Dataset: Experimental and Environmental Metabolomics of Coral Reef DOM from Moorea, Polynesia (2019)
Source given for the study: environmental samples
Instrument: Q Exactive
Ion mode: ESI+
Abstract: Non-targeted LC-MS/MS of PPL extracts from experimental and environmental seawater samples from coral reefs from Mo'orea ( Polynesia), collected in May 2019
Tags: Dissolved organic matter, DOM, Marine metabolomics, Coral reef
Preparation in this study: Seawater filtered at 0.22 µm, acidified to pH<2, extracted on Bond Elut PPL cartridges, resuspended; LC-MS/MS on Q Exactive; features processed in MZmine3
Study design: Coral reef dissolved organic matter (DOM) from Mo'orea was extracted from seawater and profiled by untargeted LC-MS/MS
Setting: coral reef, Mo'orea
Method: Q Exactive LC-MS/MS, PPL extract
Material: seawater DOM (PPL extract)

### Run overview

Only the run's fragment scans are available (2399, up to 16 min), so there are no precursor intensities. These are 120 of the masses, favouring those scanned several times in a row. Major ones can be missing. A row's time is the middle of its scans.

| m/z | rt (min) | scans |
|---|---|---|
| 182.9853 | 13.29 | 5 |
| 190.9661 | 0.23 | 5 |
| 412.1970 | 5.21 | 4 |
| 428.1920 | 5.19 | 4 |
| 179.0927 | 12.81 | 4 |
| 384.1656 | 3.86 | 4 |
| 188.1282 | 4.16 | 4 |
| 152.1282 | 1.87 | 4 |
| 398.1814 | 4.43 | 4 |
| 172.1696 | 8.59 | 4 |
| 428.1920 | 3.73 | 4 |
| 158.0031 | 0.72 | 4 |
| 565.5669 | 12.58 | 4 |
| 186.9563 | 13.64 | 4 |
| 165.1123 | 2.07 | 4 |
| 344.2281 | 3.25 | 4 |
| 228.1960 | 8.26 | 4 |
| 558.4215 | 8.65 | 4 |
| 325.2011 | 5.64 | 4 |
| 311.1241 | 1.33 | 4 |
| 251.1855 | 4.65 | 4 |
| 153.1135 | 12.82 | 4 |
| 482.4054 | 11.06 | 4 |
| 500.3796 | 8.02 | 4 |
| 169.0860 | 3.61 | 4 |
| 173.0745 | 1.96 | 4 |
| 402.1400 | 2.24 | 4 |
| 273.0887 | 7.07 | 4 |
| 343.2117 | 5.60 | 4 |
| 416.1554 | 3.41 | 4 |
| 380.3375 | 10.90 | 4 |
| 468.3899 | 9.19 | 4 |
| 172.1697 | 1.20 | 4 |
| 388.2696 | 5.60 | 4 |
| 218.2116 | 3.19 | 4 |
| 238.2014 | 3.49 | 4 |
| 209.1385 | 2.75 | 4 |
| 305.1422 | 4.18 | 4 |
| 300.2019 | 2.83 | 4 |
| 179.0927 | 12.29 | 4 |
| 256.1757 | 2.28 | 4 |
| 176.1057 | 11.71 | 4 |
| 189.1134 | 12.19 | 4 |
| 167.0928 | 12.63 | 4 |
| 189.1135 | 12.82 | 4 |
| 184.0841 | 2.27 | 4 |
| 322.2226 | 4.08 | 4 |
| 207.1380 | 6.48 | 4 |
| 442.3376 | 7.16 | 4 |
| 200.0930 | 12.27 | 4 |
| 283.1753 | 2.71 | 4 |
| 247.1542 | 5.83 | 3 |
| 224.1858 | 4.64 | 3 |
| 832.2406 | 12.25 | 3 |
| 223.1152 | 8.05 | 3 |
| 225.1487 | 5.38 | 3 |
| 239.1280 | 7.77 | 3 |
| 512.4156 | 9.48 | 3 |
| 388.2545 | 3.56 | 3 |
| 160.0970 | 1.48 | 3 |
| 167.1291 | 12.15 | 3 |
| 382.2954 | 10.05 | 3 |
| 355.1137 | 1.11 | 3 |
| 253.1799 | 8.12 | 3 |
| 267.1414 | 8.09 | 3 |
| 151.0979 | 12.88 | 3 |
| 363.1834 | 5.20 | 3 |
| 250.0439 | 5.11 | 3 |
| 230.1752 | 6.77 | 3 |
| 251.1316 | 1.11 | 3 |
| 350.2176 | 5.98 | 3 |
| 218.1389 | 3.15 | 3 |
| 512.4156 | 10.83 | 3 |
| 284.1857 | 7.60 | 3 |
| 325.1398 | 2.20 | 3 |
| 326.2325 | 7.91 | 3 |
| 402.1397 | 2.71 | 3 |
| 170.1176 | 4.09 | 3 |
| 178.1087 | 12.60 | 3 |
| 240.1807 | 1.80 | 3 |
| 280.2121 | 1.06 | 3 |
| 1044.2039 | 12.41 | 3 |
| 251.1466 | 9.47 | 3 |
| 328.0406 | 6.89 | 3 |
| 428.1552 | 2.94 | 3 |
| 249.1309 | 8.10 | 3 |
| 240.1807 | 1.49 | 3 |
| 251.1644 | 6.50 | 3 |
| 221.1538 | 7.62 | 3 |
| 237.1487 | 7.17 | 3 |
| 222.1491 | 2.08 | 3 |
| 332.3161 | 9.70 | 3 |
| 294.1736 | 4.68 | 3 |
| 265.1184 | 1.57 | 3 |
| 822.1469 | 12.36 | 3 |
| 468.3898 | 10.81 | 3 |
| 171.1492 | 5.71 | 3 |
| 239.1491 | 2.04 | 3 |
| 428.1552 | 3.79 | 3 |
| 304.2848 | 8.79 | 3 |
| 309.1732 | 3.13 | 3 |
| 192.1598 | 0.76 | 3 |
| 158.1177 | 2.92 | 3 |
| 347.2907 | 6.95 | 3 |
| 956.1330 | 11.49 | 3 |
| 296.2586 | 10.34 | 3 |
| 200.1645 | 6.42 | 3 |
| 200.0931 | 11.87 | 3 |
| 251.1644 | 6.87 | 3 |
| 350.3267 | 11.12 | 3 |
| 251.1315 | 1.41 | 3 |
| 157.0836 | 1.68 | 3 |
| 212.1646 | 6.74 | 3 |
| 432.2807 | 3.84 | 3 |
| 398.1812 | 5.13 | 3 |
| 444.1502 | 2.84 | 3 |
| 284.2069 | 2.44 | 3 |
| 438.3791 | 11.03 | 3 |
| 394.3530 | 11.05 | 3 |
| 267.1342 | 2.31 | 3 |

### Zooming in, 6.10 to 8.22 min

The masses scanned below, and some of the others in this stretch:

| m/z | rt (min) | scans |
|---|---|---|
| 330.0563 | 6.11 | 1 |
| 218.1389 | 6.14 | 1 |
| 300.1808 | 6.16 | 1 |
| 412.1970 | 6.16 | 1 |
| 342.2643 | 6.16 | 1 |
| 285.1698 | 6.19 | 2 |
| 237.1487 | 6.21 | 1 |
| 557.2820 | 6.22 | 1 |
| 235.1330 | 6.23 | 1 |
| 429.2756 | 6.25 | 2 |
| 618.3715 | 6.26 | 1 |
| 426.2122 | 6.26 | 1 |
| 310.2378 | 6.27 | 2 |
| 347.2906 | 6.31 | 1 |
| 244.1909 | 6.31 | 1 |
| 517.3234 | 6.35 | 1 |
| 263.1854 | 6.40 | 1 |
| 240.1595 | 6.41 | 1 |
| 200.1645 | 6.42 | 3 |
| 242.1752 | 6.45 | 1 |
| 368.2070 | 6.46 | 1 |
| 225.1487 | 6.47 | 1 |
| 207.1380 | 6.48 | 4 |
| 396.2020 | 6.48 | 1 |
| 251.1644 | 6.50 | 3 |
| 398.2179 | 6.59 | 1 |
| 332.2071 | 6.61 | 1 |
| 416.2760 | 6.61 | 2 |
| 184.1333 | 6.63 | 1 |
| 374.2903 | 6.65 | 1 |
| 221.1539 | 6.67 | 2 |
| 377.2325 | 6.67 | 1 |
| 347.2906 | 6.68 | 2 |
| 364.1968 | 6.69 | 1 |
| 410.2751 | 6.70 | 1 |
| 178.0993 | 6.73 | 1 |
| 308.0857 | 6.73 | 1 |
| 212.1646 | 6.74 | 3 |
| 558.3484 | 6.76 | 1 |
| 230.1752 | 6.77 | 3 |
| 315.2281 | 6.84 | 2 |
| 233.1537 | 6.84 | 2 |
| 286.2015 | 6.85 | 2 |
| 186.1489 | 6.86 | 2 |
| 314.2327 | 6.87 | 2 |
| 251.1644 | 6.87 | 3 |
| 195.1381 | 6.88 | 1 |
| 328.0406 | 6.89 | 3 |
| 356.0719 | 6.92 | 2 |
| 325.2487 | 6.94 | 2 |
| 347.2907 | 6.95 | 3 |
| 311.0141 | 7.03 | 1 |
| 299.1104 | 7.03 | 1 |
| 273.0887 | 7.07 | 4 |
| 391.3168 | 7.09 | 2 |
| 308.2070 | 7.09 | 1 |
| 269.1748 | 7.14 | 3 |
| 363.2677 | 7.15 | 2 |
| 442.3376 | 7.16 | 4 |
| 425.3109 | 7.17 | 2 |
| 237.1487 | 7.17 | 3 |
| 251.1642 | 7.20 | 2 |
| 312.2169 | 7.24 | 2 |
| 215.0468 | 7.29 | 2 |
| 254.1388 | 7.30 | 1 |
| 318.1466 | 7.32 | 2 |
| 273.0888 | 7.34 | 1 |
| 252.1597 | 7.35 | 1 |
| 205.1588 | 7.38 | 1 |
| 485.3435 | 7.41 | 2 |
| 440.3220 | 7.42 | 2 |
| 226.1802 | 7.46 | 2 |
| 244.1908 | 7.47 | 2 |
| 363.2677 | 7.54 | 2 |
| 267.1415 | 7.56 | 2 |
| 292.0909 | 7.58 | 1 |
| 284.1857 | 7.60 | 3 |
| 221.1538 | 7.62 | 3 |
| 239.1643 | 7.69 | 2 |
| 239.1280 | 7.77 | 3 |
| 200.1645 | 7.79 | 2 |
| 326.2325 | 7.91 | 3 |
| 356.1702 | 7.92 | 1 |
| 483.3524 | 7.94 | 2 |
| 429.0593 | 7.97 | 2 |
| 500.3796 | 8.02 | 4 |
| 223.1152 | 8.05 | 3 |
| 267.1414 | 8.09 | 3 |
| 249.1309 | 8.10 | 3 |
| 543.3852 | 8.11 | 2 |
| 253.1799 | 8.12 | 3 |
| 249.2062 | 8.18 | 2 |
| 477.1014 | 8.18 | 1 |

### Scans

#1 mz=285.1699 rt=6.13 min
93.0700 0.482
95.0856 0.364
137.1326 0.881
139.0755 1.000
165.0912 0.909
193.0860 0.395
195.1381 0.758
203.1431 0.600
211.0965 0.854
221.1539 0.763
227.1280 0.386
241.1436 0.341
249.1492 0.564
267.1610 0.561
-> Composition C15H25O5+; not identified further.
Assigned peaks:
- 249.1492 C15H21O3+
- 241.1436 C13H21O4+
- 227.1280 C12H19O4+
- 221.1539 C14H21O2+
- 211.0965 C11H15O4+
- 203.1431 C14H19O+
- 195.1381 C12H19O2+
- 165.0912 C10H13O2+
- 139.0755 C8H11O2+
- 137.1326 C10H17+
- 95.0856 C7H11+
- 93.0700 C7H9+

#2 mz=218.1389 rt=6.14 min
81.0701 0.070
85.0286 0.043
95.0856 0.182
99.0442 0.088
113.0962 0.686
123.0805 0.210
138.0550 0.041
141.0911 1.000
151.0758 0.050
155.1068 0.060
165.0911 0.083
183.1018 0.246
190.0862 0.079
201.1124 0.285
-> Composition C10H20NO4+; not identified further.
Assigned peaks:
- 201.1124 C10H17O4+
- 183.1018 C10H15O3+
- 165.0911 C10H13O2+
- 155.1068 C9H15O2+
- 151.0758 C9H11O2+
- 141.0911 C8H13O2+
- 123.0805 C8H11O+
- 113.0962 C7H13O+
- 99.0442 C5H7O2+
- 95.0856 C7H11+
- 85.0286 C4H5O2+
- 81.0701 C6H9+

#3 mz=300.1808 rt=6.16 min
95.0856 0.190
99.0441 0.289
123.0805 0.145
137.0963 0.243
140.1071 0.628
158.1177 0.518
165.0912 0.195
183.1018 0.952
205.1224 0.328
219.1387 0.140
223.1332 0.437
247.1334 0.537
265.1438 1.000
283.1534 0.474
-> Composition C15H26NO5+; not identified further.
Assigned peaks:
- 283.1534 C15H23O5+
- 265.1438 C15H21O4+
- 247.1334 C15H19O3+
- 223.1332 C13H19O3+
- 219.1387 C14H19O2+
- 205.1224 C13H17O2+
- 183.1018 C10H15O3+
- 165.0912 C10H13O2+
- 158.1177 C8H16NO2+
- 137.0963 C9H13O+
- 123.0805 C8H11O+
- 99.0441 C5H7O2+
- 95.0856 C7H11+

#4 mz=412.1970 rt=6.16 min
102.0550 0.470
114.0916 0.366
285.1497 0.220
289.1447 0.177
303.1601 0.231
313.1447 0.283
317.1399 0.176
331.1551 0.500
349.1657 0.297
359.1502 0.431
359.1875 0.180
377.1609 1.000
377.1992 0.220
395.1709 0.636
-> Composition C20H30NO8+; not identified further.
Assigned peaks:
- 395.1709 C20H27O8+
- 377.1609 C20H25O7+
- 359.1502 C20H23O6+
- 349.1657 C19H25O6+
- 331.1551 C19H23O5+
- 313.1447 C19H21O4+
- 303.1601 C18H23O4+
- 289.1447 C17H21O4+
- 285.1497 C18H21O3+

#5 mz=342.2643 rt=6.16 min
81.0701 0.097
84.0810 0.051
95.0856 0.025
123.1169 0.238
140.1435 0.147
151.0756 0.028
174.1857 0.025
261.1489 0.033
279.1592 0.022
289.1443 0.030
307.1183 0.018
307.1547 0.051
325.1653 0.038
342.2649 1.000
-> Composition C19H36NO4+; not identified further. Class: Fatty Acyls.
Assigned peaks:
- 342.2649 precursor
- 174.1857 C10H24NO+
- 151.0756 C9H11O2+
- 140.1435 C9H18N+
- 123.1169 C9H15+
- 95.0856 C7H11+
- 84.0810 C5H10N+
- 81.0701 C6H9+

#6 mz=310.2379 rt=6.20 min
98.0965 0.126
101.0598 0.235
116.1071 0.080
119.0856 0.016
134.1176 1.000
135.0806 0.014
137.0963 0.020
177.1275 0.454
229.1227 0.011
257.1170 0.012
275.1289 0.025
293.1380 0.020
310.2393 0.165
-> Likely formula C18H31NO3 ([M+H]+, ion C18H32NO3+). Class: Benzene and substituted derivatives.
Assigned peaks:
- 310.2393 precursor
- 177.1275 C12H17O+
- 134.1176 C6H16NO2+
- 116.1071 C6H14NO+
- 101.0598 C5H9O2+
- 98.0965 C6H12N+

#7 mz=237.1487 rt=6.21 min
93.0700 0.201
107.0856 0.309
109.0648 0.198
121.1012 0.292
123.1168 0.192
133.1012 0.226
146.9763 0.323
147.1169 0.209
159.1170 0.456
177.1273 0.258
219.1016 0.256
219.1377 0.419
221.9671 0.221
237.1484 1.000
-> Likely formula C14H20O3 ([M+H]+, ion C14H21O3+).
Assigned peaks:
- 237.1484 precursor
- 219.1377 C14H19O2+
- 177.1273 C12H17O+
- 159.1170 C12H15+
- 147.1169 C11H15+
- 133.1012 C10H13+
- 123.1168 C9H15+
- 121.1012 C9H13+
- 109.0648 C7H9O+
- 107.0856 C8H11+
- 93.0700 C7H9+

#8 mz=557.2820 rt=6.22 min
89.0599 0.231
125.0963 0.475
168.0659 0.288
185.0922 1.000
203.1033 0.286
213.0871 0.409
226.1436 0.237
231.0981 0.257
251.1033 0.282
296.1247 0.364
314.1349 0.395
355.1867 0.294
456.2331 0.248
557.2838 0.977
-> Low-mass fragments fit 168.0659 C8H10NO3+, 125.0963 C8H13O+, 89.0599 C4H9O2+. Possible markers: 89.0599 (polyethylene glycol unit). Formula candidates: C25H41N4O10+, score 0.34. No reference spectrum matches.

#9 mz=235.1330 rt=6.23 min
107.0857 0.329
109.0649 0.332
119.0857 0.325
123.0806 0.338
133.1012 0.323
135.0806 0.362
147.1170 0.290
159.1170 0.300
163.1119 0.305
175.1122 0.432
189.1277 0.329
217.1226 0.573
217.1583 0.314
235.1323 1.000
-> Likely formula C14H18O3 ([M+H]+, ion C14H19O3+).
Assigned peaks:
- 235.1323 precursor
- 217.1226 C14H17O2+
- 189.1277 C13H17O+
- 175.1122 C12H15O+
- 163.1119 C11H15O+
- 159.1170 C12H15+
- 147.1170 C11H15+
- 135.0806 C9H11O+
- 133.1012 C10H13+
- 123.0806 C8H11O+
- 119.0857 C9H11+
- 109.0649 C7H9O+
- 107.0857 C8H11+

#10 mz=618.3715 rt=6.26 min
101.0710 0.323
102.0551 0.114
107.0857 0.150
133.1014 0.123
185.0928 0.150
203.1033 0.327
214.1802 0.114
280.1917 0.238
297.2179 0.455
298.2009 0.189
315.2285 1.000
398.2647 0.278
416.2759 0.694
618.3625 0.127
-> Ion formula probably C31H53N3NaO8+. This ion alone may not settle the call.
Assigned peaks:
- 416.2759 C20H38N3O6+
- 398.2647 C20H36N3O5+
- 315.2285 C16H31N2O4+
- 298.2009 C16H28NO4+
- 297.2179 C16H29N2O3+
- 280.1917 C16H26NO3+
- 214.1802 C12H24NO2+
- 203.1033 C8H15N2O4+
- 185.0928 C8H13N2O3+
- 133.1014 C10H13+
- 107.0857 C8H11+
- 102.0551 C4H8NO2+
- 101.0710 C4H9N2O+

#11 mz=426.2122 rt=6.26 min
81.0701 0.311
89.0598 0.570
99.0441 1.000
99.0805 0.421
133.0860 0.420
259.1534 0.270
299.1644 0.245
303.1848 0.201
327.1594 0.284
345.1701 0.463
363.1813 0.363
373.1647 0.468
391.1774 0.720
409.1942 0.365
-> Likely formula C21H28O8 ([M+NH4]+, ion C21H32NO8+).
Assigned peaks:
- 373.1647 C21H25O6+
- 363.1813 C20H27O6+
- 345.1701 C20H25O5+
- 327.1594 C20H23O4+
- 299.1644 C19H23O3+
- 259.1534 C13H23O5+
- 133.0860 C6H13O3+
- 99.0805 C6H11O+
- 99.0441 C5H7O2+
- 89.0598 C4H9O2+
- 81.0701 C6H9+

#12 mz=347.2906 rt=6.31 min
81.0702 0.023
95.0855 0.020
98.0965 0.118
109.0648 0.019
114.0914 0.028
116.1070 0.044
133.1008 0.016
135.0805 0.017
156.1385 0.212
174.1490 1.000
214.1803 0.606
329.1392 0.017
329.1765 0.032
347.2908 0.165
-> Composition C18H39N2O4+; not identified further.
Assigned peaks:
- 347.2908 precursor
- 214.1803 C12H24NO2+
- 174.1490 C9H20NO2+
- 156.1385 C9H18NO+
- 116.1070 C6H14NO+
- 98.0965 C6H12N+

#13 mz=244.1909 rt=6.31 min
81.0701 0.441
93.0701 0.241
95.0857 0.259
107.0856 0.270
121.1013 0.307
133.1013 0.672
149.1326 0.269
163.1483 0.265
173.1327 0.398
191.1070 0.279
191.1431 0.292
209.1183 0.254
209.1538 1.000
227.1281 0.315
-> Likely formula C13H22O3 ([M+NH4]+, ion C13H26NO3+).
Candidates for C13H22O3 [M+NH4]+, with the chance of each:
- tridecane-2,7,12-trione, CC(=O)CCCCC(=O)CCCCC(C)=O: 0.14
- other: 0.86
Assigned peaks:
- 209.1538 C13H21O2+
- 191.1431 C13H19O+
- 173.1327 C13H17+
- 163.1483 C12H19+
- 149.1326 C11H17+
- 133.1013 C10H13+
- 121.1013 C9H13+
- 107.0856 C8H11+
- 95.0857 C7H11+
- 93.0701 C7H9+
- 81.0701 C6H9+

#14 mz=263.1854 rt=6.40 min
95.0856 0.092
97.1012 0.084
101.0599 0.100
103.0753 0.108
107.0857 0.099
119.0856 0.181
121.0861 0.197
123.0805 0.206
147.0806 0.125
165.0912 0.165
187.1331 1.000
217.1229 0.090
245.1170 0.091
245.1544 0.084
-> Likely formula C13H26O5 ([M+H]+, ion C13H27O5+). Class: Fatty Acyls.
Candidates for C13H26O5 [M+H]+, with the chance of each:
- COCCOCCOC(=O)CCCCCCCO (in silico): 0.17
- other: 0.83
Assigned peaks:
- 187.1331 C10H19O3+
- 165.0912 C10H13O2+
- 147.0806 C10H11O+
- 123.0805 C8H11O+
- 121.0861 C5H13O3+
- 119.0856 C9H11+
- 107.0857 C8H11+
- 103.0753 C5H11O2+
- 101.0599 C5H9O2+
- 97.1012 C7H13+
- 95.0856 C7H11+

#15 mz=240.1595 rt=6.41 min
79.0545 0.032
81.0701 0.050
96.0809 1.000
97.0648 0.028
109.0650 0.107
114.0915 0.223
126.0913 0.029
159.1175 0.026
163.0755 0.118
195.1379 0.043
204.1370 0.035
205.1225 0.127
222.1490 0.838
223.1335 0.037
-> Composition C13H22NO3+; not identified further.
Assigned peaks:
- 222.1490 C13H20NO2+
- 205.1225 C13H17O2+
- 195.1379 C12H19O2+
- 163.0755 C10H11O2+
- 114.0915 C6H12NO+
- 109.0650 C7H9O+
- 96.0809 C6H10N+
- 81.0701 C6H9+

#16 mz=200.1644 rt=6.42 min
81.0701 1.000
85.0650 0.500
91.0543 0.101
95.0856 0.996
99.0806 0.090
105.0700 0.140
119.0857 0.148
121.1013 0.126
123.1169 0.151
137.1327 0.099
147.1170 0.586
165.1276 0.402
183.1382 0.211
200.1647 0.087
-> Composition C11H22NO2+; not identified further.
Assigned peaks:
- 200.1647 precursor
- 183.1382 C11H19O2+
- 165.1276 C11H17O+
- 147.1170 C11H15+
- 137.1327 C10H17+
- 123.1169 C9H15+
- 121.1013 C9H13+
- 119.0857 C9H11+
- 105.0700 C8H9+
- 99.0806 C6H11O+
- 95.0856 C7H11+
- 91.0543 C7H7+
- 85.0650 C5H9O+
- 81.0701 C6H9+

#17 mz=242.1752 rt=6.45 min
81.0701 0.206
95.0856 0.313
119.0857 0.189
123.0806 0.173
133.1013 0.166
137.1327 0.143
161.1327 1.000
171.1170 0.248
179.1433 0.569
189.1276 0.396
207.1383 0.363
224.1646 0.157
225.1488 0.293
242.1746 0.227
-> Composition C13H24NO3+; not identified further.
Assigned peaks:
- 242.1746 precursor
- 225.1488 C13H21O3+
- 224.1646 C13H22NO2+
- 207.1383 C13H19O2+
- 189.1276 C13H17O+
- 179.1433 C12H19O+
- 171.1170 C13H15+
- 161.1327 C12H17+
- 137.1327 C10H17+
- 133.1013 C10H13+
- 123.0806 C8H11O+
- 119.0857 C9H11+
- 95.0856 C7H11+
- 81.0701 C6H9+

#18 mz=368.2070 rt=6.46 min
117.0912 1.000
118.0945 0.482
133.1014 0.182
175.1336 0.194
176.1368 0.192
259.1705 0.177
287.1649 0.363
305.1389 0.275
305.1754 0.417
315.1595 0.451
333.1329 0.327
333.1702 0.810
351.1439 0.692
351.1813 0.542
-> Likely formula C19H26O6 ([M+NH4]+, ion C19H30NO6+).
Assigned peaks:
- 351.1813 C19H27O6+
- 333.1702 C19H25O5+
- 315.1595 C19H23O4+
- 305.1754 C18H25O4+
- 305.1389 C17H21O5+
- 287.1649 C18H23O3+
- 175.1336 C9H19O3+
- 133.1014 C10H13+
- 117.0912 C6H13O2+

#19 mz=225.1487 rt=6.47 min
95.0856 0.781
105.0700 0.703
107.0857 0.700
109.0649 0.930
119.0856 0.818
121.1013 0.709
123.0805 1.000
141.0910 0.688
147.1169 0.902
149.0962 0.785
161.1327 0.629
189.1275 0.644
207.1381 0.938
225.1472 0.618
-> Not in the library, but it fragments like 7-methylidene-10-oxo-4-propan-2-ylundec-5-enoic acid (C=C(C=CC(CCC(=O)O)C(C)C)CCC(C)=O) offset by -28.0313 = -C2H4. 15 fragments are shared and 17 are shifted. That gives C13H20O3 ([M+H]+). Treat the relationship as a lead only.
Assigned peaks:
- 225.1472 precursor
- 207.1381 C13H19O2+
- 189.1275 C13H17O+
- 161.1327 C12H17+
- 149.0962 C10H13O+
- 147.1169 C11H15+
- 141.0910 C8H13O2+
- 123.0805 C8H11O+
- 121.1013 C9H13+
- 119.0856 C9H11+
- 109.0649 C7H9O+
- 107.0857 C8H11+
- 105.0700 C8H9+
- 95.0856 C7H11+

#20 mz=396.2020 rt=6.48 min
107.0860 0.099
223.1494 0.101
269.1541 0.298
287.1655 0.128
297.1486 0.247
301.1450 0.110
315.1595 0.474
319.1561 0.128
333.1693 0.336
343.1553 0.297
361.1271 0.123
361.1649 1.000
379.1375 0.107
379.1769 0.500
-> Likely formula C20H26O7 ([M+NH4]+, ion C20H30NO7+).
Assigned peaks:
- 361.1649 C20H25O6+
- 343.1553 C20H23O5+
- 333.1693 C19H25O5+
- 315.1595 C19H23O4+
- 297.1486 C19H21O3+
- 269.1541 C18H21O2+
- 107.0860 C8H11+

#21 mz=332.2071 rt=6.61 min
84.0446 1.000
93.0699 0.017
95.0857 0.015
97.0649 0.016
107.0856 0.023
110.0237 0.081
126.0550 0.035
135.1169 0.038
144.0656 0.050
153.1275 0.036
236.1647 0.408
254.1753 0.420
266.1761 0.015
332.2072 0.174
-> Composition C16H30NO6+; not identified further.
Assigned peaks:
- 332.2072 precursor
- 254.1753 C14H24NO3+
- 236.1647 C14H22NO2+
- 144.0656 C6H10NO3+
- 110.0237 C5H4NO2+
- 84.0446 C4H6NO+

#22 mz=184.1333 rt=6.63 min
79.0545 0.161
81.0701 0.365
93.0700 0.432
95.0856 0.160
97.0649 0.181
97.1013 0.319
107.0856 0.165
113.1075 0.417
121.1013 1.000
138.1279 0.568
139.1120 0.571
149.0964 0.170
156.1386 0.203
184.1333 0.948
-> Composition C10H18NO2+; not identified further.
Assigned peaks:
- 184.1333 precursor
- 156.1386 C9H18NO+
- 149.0964 C10H13O+
- 139.1120 C9H15O+
- 138.1279 C9H16N+
- 121.1013 C9H13+
- 107.0856 C8H11+
- 97.1013 C7H13+
- 97.0649 C6H9O+
- 95.0856 C7H11+
- 93.0700 C7H9+
- 81.0701 C6H9+
- 79.0545 C6H7+

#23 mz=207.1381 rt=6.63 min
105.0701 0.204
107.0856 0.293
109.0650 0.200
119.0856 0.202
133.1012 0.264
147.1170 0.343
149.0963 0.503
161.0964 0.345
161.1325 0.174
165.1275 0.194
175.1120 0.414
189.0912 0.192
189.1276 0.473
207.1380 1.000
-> Elutes with scan 19, and the two masses fit one molecule, C13H20O3, as [M+H]+ there and [M+H-H2O]+ here. That would make the ion C13H19O2+.
Assigned peaks:
- 207.1380 precursor
- 189.1276 C13H17O+
- 175.1120 C12H15O+
- 165.1275 C11H17O+
- 161.1325 C12H17+
- 161.0964 C11H13O+
- 149.0963 C10H13O+
- 147.1170 C11H15+
- 133.1012 C10H13+
- 119.0856 C9H11+
- 109.0650 C7H9O+
- 107.0856 C8H11+
- 105.0701 C8H9+

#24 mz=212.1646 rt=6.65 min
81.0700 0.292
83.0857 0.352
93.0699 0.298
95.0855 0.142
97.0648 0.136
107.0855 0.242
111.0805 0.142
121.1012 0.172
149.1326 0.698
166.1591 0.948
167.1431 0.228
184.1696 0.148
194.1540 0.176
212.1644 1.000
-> Composition C12H22NO2+; not identified further.
Assigned peaks:
- 212.1644 precursor
- 194.1540 C12H20NO+
- 184.1696 C11H22NO+
- 167.1431 C11H19O+
- 166.1591 C11H20N+
- 149.1326 C11H17+
- 121.1012 C9H13+
- 111.0805 C7H11O+
- 107.0855 C8H11+
- 97.0648 C6H9O+
- 95.0855 C7H11+
- 93.0699 C7H9+
- 83.0857 C6H11+
- 81.0700 C6H9+

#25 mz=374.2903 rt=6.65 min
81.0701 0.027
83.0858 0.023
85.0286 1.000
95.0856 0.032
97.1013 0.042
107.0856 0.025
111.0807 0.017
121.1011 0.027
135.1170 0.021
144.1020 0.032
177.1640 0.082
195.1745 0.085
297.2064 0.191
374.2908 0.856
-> CAR 13:0;O, C20H39NO5, [M+H]+; acylcarnitine by its class-specific fragments.
Assigned peaks:
- 374.2908 precursor
- 297.2064 C17H29O4+
- 195.1745 C13H23O+
- 177.1640 C13H21+
- 97.1013 C7H13+
- 85.0286 C4H5O2+

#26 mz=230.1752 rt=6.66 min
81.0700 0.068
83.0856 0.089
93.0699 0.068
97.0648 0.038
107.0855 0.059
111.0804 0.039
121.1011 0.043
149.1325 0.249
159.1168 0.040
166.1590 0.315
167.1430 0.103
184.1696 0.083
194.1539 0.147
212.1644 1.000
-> Likely formula C12H23NO3 ([M+H]+, ion C12H24NO3+). Class: Fatty Acyls.
Candidates for C12H23NO3 [M+H]+, with the chance of each:
- 12-amino-12-oxododecanoic acid, NC(=O)CCCCCCCCCCC(=O)O (in silico): 0.21
- other: 0.79
Assigned peaks:
- 212.1644 C12H22NO2+
- 194.1539 C12H20NO+
- 184.1696 C11H22NO+
- 167.1430 C11H19O+
- 166.1590 C11H20N+
- 149.1325 C11H17+
- 121.1011 C9H13+
- 107.0855 C8H11+
- 93.0699 C7H9+
- 83.0856 C6H11+
- 81.0700 C6H9+

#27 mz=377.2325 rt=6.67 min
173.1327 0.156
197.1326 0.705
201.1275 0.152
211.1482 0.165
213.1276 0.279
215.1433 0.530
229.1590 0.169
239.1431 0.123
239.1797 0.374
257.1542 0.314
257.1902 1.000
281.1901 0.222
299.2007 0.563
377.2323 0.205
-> Composition C22H33O5+; not identified further.
Assigned peaks:
- 377.2323 precursor
- 299.2007 C20H27O2+
- 281.1901 C20H25O+
- 257.1902 C18H25O+
- 257.1542 C17H21O2+
- 239.1797 C18H23+
- 229.1590 C16H21O+
- 215.1433 C15H19O+
- 213.1276 C15H17O+
- 211.1482 C16H19+
- 201.1275 C14H17O+
- 197.1326 C15H17+
- 173.1327 C13H17+

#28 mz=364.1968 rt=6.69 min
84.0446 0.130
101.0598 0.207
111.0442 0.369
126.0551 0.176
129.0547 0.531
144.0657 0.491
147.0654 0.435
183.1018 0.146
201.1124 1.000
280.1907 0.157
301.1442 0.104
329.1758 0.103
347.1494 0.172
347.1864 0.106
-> Composition C16H30NO8+; not identified further.
Assigned peaks:
- 201.1124 C10H17O4+
- 183.1018 C10H15O3+
- 147.0654 C6H11O4+
- 129.0547 C6H9O3+
- 111.0442 C6H7O2+
- 101.0598 C5H9O2+

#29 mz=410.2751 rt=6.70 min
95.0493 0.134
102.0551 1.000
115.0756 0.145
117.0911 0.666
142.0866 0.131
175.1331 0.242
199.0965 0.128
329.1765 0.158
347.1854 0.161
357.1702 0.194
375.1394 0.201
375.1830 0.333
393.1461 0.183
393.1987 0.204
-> Ion formula probably C19H40NO8+.
Assigned peaks:
- 199.0965 C10H15O4+
- 175.1331 C9H19O3+
- 142.0866 C7H12NO2+
- 117.0911 C6H13O2+
- 115.0756 C6H11O2+
- 102.0551 C4H8NO2+
- 95.0493 C6H7O+

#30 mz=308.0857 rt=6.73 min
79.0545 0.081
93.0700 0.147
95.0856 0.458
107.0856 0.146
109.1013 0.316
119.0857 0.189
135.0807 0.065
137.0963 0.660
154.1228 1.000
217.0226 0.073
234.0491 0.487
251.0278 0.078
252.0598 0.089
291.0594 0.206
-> Ion formula probably C12H23BrNO3+.
Assigned peaks:
- 291.0594 C12H20BrO3+
- 252.0598 C9H19BrNO2+
- 251.0278 C9H16BrO3+
- 234.0491 C9H17BrNO+
- 217.0226 C9H14BrO+
- 154.1228 C9H16NO+
- 137.0963 C9H13O+
- 135.0807 C9H11O+
- 119.0857 C9H11+
- 109.1013 C8H13+
- 107.0856 C8H11+
- 95.0856 C7H11+
- 93.0700 C7H9+
- 79.0545 C6H7+

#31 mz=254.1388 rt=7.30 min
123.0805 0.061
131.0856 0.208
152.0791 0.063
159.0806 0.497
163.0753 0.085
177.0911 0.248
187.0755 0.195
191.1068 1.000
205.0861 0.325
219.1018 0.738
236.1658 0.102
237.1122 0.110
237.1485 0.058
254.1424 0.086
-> Likely formula C13H16O4 ([M+NH4]+, ion C13H20NO4+).
Assigned peaks:
- 237.1122 C13H17O4+
- 219.1018 C13H15O3+
- 205.0861 C12H13O3+
- 191.1068 C12H15O2+
- 187.0755 C12H11O2+
- 177.0911 C11H13O2+
- 163.0753 C10H11O2+
- 159.0806 C11H11O+
- 131.0856 C10H11+
- 123.0805 C8H11O+

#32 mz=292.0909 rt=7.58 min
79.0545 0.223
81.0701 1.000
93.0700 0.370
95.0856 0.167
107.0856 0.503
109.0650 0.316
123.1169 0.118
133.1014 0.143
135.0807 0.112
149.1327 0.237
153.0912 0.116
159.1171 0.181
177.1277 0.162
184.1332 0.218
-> Low-mass fragments fit 109.0650 C7H9O+, 107.0856 C8H11+, 95.0856 C7H11+, 93.0700 C7H9+, 81.0701 C6H9+, 79.0545 C6H7+. Formula candidates: C12H23BrNO2+, score 0.10. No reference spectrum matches.

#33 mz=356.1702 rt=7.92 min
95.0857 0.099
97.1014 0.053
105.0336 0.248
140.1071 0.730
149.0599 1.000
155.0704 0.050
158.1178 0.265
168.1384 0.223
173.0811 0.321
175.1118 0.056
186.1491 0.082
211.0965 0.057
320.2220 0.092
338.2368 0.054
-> Ion formula probably C17H26NO7+.
Assigned peaks:
- 211.0965 C11H15O4+
- 186.1491 C10H20NO2+
- 175.1118 C12H15O+
- 173.0811 C8H13O4+
- 168.1384 C10H18NO+
- 158.1178 C8H16NO2+
- 155.0704 C8H11O3+
- 149.0599 C9H9O2+
- 140.1071 C8H14NO+
- 105.0336 C7H5O+
- 97.1014 C7H13+
- 95.0857 C7H11+

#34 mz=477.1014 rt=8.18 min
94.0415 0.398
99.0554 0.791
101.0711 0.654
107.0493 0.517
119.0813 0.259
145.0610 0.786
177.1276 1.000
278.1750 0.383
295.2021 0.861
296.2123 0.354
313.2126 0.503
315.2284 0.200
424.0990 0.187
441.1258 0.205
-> Mass differences fit HCl to 441.1258. Low-mass fragments fit 145.0610 C5H9N2O3+, 119.0813 C4H11N2O2+, 107.0493 C7H7O+, 101.0711 C4H9N2O+, 99.0554 C4H7N2O+. Formula: undetermined. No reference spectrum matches.

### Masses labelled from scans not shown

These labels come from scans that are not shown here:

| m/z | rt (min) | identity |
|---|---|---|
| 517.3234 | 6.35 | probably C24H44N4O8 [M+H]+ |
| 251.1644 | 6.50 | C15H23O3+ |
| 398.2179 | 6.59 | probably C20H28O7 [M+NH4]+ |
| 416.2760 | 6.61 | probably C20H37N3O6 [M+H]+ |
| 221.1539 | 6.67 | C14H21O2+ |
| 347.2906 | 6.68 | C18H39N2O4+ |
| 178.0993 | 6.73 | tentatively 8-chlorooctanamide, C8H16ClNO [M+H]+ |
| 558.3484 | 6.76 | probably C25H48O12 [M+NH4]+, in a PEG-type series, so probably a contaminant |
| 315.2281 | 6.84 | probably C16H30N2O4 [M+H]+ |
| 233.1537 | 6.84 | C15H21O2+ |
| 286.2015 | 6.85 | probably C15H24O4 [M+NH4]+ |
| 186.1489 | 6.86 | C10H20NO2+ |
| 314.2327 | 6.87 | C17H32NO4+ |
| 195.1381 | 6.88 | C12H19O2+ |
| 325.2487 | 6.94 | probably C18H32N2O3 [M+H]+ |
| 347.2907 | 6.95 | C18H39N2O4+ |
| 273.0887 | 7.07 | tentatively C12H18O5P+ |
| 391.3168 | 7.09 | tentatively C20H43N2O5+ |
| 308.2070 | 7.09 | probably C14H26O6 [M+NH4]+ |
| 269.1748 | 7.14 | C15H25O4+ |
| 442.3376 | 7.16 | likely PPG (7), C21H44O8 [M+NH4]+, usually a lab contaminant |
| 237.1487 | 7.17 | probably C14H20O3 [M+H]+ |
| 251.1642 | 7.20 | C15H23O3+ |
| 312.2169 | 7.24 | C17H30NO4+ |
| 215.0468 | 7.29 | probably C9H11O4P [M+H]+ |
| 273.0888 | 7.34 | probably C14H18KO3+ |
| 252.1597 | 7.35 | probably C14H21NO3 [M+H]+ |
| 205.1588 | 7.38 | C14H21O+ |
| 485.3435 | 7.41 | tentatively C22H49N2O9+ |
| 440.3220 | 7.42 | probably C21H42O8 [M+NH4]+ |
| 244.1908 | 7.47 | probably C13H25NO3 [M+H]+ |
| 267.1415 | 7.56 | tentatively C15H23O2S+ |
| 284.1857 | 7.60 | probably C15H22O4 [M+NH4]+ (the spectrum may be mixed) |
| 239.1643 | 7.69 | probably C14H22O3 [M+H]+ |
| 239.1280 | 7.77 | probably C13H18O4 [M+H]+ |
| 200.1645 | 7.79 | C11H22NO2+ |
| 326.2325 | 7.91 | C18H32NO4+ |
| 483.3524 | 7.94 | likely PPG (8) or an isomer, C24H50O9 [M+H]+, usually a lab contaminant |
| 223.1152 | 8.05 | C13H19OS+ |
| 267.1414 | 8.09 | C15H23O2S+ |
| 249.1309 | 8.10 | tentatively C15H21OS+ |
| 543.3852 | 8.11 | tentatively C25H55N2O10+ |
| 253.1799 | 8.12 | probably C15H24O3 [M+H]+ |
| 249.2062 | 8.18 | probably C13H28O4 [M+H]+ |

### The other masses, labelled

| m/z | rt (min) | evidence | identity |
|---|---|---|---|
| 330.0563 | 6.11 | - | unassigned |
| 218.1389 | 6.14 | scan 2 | C10H20NO4+ |
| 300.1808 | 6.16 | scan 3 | C15H26NO5+ |
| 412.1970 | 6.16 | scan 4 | C20H30NO8+ |
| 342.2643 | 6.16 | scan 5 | C19H36NO4+ |
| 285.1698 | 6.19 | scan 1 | C15H25O5+ |
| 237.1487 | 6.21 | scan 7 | probably C14H20O3 [M+H]+ |
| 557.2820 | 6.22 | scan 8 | unassigned |
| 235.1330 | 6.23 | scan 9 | probably C14H18O3 [M+H]+ |
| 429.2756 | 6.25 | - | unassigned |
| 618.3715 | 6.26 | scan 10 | tentatively C31H53N3NaO8+ |
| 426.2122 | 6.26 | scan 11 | probably C21H28O8 [M+NH4]+ |
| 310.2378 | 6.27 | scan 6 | probably C18H31NO3 [M+H]+ |
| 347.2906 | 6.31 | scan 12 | C18H39N2O4+ |
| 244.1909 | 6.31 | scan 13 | probably C13H22O3 [M+NH4]+ |
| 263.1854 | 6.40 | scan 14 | probably C13H26O5 [M+H]+ |
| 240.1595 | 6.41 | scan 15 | C13H22NO3+ |
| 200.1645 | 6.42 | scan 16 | C11H22NO2+ |
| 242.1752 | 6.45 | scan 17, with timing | probably [M+NH4]+ of the molecule that gives 225.1487 (C13H20O3) |
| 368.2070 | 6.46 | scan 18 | probably C19H26O6 [M+NH4]+ |
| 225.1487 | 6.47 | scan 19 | probably C13H20O3 [M+H]+ |
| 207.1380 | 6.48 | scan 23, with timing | probably [M+H-H2O]+ of the molecule that gives 225.1487 (C13H20O3) |
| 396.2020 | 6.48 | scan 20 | probably C20H26O7 [M+NH4]+ |
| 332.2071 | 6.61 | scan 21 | C16H30NO6+ |
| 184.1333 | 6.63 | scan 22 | C10H18NO2+ |
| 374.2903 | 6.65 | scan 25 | CAR 13:0;O, C20H39NO5 [M+H]+ |
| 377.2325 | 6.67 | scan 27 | C22H33O5+ |
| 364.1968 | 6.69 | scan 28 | C16H30NO8+ |
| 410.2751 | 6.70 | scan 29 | tentatively C19H40NO8+ |
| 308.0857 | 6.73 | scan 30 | tentatively C12H23BrNO3+ |
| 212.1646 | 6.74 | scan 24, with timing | probably [M+H-H2O]+ of the molecule that gives 230.1752 (C12H23NO3) |
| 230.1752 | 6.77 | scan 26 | probably C12H23NO3 [M+H]+ |
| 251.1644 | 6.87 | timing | probably [M+H-H2O]+ of the molecule that gives 286.2015 (C15H24O4) |
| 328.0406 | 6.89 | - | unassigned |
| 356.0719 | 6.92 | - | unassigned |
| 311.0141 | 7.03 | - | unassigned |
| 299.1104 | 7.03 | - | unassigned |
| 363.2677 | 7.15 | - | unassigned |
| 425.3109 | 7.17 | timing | probably [M+H]+ of the molecule that gives 442.3376 (likely PPG (7)), usually a lab contaminant |
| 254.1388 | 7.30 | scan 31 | probably C13H16O4 [M+NH4]+ |
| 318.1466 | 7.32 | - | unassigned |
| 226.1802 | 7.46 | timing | probably [M+H-H2O]+ of the molecule that gives 244.1908 (C13H25NO3) |
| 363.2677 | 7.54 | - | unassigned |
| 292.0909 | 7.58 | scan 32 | unassigned |
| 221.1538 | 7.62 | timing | probably [M+H-H2O]+ of the molecule that gives 239.1643 (C14H22O3) |
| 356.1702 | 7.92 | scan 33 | tentatively C17H26NO7+ |
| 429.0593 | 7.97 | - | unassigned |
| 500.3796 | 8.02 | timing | probably [M+NH4]+ of the molecule that gives 483.3524 (likely PPG (8) or an isomer), usually a lab contaminant |
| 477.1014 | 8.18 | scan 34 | unassigned |

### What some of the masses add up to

- At 6.47 min, 3 masses probably come from one molecule, C13H20O3: 225.1487 [M+H]+, 242.1752 [M+NH4]+ and 207.1380 [M+H-H2O]+.
- At 6.77 min, 2 masses probably come from one molecule, C12H23NO3: 230.1752 [M+H]+ and 212.1646 [M+H-H2O]+.
- At 6.85 min, 2 masses probably come from one molecule, C15H24O4: 286.2015 [M+NH4]+ and 251.1644 [M+H-H2O]+.
- At 7.16 min, 2 masses probably come from one molecule, likely PPG (7) (C21H44O8), usually a lab contaminant: 442.3376 [M+NH4]+ and 425.3109 [M+H]+.
- At 7.47 min, 2 masses probably come from one molecule, C13H25NO3: 244.1908 [M+H]+ and 226.1802 [M+H-H2O]+.
- At 7.69 min, 2 masses probably come from one molecule, C14H22O3: 239.1643 [M+H]+ and 221.1538 [M+H-H2O]+.
- At 7.94 min, 2 masses probably come from one molecule, likely PPG (8) or an isomer (C24H50O9), usually a lab contaminant: 483.3524 [M+H]+ and 500.3796 [M+NH4]+.